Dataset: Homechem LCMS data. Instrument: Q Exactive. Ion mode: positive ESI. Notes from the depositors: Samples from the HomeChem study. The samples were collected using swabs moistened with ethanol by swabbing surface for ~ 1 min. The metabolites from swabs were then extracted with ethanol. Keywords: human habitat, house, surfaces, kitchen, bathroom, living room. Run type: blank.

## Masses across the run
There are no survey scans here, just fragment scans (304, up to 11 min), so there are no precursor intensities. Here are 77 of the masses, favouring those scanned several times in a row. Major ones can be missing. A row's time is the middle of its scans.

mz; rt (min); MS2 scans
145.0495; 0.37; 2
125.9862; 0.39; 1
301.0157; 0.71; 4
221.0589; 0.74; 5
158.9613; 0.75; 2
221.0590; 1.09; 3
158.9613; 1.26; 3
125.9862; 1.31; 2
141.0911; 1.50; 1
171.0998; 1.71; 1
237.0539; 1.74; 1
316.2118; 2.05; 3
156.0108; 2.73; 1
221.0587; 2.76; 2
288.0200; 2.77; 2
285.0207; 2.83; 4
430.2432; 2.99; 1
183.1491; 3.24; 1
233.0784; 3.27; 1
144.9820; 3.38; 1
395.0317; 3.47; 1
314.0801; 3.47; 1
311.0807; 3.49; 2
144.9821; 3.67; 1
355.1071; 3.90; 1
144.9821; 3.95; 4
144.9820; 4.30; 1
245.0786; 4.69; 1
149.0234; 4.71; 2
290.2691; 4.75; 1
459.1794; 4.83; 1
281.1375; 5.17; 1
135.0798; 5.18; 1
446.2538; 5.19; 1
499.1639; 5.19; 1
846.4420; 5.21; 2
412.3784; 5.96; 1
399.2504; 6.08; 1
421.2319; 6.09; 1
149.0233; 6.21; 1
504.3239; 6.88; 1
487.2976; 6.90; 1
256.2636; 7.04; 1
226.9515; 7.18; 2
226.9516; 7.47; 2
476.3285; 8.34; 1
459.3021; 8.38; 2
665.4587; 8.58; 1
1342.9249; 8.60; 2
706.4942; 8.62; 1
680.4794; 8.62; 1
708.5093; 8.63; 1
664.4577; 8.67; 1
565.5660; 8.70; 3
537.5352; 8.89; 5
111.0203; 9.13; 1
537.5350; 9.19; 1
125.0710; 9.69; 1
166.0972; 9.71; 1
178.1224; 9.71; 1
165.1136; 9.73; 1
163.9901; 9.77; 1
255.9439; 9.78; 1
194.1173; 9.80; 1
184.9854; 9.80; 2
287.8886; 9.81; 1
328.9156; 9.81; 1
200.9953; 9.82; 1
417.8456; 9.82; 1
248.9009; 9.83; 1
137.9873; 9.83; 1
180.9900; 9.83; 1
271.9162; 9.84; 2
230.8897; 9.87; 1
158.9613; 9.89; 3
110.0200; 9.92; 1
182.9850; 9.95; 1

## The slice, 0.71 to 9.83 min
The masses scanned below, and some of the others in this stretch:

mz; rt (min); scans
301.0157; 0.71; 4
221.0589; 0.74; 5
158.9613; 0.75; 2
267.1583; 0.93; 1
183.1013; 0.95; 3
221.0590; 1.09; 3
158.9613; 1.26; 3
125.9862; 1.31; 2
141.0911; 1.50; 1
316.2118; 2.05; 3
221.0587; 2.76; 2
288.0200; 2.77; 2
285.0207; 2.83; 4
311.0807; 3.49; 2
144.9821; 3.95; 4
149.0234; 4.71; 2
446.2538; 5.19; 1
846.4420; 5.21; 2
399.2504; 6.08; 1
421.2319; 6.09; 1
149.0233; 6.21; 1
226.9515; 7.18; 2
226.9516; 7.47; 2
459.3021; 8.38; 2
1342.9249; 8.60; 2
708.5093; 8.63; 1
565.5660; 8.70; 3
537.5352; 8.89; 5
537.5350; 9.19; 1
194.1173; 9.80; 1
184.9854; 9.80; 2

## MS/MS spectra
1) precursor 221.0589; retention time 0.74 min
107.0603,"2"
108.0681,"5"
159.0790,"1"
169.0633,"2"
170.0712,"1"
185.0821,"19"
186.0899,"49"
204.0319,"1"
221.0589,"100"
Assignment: Ion formula C10H10ClN4+; adduct and structure open.

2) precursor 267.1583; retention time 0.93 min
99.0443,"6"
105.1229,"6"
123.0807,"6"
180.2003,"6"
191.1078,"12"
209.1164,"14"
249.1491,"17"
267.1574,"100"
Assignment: Fragments: 249.1491 C15H21O3+, 209.1164 C12H17O3+, 191.1078 C12H15O2+. Tentative composition C15H23O4+.

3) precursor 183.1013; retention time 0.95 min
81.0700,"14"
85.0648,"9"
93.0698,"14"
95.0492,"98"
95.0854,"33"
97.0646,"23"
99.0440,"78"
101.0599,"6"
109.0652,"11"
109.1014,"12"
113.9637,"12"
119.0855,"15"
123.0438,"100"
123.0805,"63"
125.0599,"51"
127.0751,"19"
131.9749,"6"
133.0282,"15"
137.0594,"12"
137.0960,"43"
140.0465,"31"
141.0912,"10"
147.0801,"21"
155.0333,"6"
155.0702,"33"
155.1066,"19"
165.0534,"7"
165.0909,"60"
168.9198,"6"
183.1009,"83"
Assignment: Assigned ions: 123.0438 C7H7O2+, 99.0440 C5H7O2+, 95.0492 C6H7O+. Ion formula C10H15O3+; adduct and structure open.

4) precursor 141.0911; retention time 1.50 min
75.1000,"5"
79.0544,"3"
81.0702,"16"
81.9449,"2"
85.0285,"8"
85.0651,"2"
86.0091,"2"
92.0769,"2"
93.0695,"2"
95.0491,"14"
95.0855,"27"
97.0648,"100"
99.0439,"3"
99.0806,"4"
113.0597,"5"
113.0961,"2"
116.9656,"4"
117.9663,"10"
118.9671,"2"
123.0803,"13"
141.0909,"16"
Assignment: Fragments: 97.0648 C6H9O+, 95.0855 C7H11+. Ion formula C8H13O2+; adduct and structure open.

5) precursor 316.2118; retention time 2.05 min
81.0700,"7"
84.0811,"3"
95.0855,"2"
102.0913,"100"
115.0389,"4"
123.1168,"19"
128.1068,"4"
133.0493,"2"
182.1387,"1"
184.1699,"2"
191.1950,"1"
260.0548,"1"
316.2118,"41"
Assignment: Fragment formulas: 123.1168 C9H15+, 115.0389 C5H7O3+, 102.0913 C5H12NO+, 81.0700 C6H9+. C16H30NO5+; most likely C16H29NO5 as [M+H]+. No structure assigned. Class: Fatty Acyls.
Candidates for C16H29NO5 [M+H]+, with the chance of each: COC(=O)CCC(=O)OCCN1C(C)(C)CC(O)CC1(C)C, p=0.11; CC1(C)CC(OC(=O)CCCC(=O)O)CC(C)(C)N1CCO (in silico), p=0.03; COC(=O)CCC(=O)OC1CC(C)(C)N(CCO)C(C)(C)C1 (in silico), p=0.03; something else, p=0.83

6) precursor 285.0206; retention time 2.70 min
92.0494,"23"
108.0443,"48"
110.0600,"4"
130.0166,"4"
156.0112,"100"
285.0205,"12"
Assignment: Peaks explained: 156.0112 C6H6NO2S+, 130.0166 C4H5ClN3+, 110.0600 C6H8NO+, 108.0443 C6H6NO+, 92.0494 C6H6N+. Sulfachloropyridazine, C10H9ClN4O2S, [M+H]+, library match (level 2). SMILES O=S(=O)(Nc1ccc(Cl)nn1)c1ccc(N)cc1. (Benzenoids > Benzene and substituted derivatives)

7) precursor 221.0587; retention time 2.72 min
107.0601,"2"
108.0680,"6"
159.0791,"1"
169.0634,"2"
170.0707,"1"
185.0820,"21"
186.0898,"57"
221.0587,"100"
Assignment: C10H10ClN4+; most likely C10H9ClN4 as [M+H]+. No structure assigned.
Candidates for C10H9ClN4 [M+H]+, with the chance of each: 4-N-(6-chloropyridazin-3-yl)benzene-1,4-diamine, Nc1ccc(Nc2ccc(Cl)nn2)cc1, p=0.29; 4-N-(5-chloropyrimidin-2-yl)benzene-1,4-diamine, Nc1ccc(Nc2ncc(Cl)cn2)cc1, p=0.04; Nc1ccc(Nc2nccc(Cl)n2)cc1 (in silico), p=0.03; something else, p=0.64

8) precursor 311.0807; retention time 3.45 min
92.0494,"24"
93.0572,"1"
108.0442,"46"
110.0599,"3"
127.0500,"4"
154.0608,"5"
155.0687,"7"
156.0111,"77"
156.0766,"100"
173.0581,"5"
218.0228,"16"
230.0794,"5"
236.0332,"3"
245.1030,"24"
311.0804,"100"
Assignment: Fragments: 156.0766 C6H10N3O2+, 156.0111 C6H6NO2S+, 108.0442 C6H6NO+, 92.0494 C6H6N+. Sulfadimethoxine, C12H14N4O4S, [M+H]+, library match (level 2). SMILES COc1cc(NS(=O)(=O)c2ccc(N)cc2)nc(OC)n1. (Benzenoids / Benzene and substituted derivatives)

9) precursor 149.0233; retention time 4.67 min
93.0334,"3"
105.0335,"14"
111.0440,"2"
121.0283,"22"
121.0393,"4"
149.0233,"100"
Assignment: Fragment formulas: 121.0283 C7H5O2+, 105.0335 C7H5O+, 93.0334 C6H5O+. Ion formula C8H5O3+; adduct and structure open.

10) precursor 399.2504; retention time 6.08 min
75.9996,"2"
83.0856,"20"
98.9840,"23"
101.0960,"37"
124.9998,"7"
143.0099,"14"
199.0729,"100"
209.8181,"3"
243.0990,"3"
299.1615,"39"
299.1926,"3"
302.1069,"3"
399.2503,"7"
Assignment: Level 2: Tri(butoxyethyl)phosphate | C18H39O7P | [M+H]+ | CCCCOCCOP(=O)(OCCOCCCC)OCCOCCCC No standard was run, so an isomer is possible. Class: Organic phosphoric acids and derivatives.

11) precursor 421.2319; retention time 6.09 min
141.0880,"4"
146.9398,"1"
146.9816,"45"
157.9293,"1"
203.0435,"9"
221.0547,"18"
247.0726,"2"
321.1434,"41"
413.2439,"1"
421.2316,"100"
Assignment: Appears at about the same time as scan 10, and together they fit one molecule, C18H39O7P, as [M+H]+ there and [M+Na]+ here. So this ion is probably C18H39NaO7P+.
Candidates for C18H39O7P [M+Na]+, with the chance of each: Tri(butoxyethyl)phosphate, CCCCOCCOP(=O)(OCCOCCCC)OCCOCCCC, p=0.17; something else, p=0.83

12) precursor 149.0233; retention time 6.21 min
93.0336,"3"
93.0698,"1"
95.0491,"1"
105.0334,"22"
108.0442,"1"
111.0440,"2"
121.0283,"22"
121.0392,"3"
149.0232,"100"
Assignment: Fragment formulas: 121.0283 C7H5O2+, 105.0334 C7H5O+, 93.0336 C6H5O+. Ion formula C8H5O3+; adduct and structure open.

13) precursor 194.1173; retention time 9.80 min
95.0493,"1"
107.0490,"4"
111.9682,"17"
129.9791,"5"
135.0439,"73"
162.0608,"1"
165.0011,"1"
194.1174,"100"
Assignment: Assigned ions: 135.0439 C8H7O2+, 107.0490 C7H7O+. Ion formula C11H16NO2+; adduct and structure open.
Candidates for C11H16NO2 [M]+, with the chance of each: (4-carboxyphenyl)methyl-trimethylazanium, C[N+](C)(C)Cc1ccc(C(=O)O)cc1, p=0.32; something else, p=0.68

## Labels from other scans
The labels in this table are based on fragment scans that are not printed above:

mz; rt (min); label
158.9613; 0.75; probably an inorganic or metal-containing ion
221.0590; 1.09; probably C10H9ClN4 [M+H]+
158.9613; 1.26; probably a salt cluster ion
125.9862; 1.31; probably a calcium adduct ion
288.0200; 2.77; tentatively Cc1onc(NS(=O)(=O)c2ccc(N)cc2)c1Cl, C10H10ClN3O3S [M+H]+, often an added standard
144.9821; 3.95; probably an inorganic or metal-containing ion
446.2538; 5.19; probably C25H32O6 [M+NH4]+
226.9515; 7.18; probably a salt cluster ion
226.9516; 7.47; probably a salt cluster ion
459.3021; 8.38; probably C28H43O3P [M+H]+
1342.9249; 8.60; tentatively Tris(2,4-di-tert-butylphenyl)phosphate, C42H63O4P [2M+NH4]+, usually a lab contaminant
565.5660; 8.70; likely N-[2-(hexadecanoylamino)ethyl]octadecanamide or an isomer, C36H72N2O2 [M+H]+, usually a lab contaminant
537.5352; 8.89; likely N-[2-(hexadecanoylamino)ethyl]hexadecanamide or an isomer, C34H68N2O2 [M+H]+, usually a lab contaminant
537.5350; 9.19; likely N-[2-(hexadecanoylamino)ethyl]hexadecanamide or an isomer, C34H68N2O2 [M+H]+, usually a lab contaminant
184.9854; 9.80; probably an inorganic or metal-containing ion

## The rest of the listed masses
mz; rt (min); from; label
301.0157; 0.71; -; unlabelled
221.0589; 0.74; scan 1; C10H10ClN4+
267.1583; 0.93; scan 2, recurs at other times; tentatively C15H23O4+ (perhaps background, or a peak's tail)
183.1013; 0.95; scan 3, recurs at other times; C10H15O3+ (perhaps background, or a peak's tail)
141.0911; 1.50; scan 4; C8H13O2+
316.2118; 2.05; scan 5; probably C16H29NO5 [M+H]+
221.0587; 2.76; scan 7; probably C10H9ClN4 [M+H]+
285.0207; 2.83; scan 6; putatively Sulfachloropyridazine, C10H9ClN4O2S [M+H]+, often an added standard
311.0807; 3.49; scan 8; putatively Sulfadimethoxine, C12H14N4O4S [M+H]+, often an added standard
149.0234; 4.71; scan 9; C8H5O3+
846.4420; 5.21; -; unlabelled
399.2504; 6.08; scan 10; putatively Tri(butoxyethyl)phosphate, C18H39O7P [M+H]+, usually a lab contaminant
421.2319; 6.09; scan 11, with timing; probably [M+Na]+ of the molecule that gives 399.2504 (putatively Tri(butoxyethyl)phosphate), usually a lab contaminant
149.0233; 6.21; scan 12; C8H5O3+
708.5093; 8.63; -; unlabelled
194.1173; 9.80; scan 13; C11H16NO2+

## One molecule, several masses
- At 6.08 min, 2 masses probably come from one molecule, putatively Tri(butoxyethyl)phosphate (C18H39O7P), usually a lab contaminant: 399.2504 [M+H]+ and 421.2319 [M+Na]+.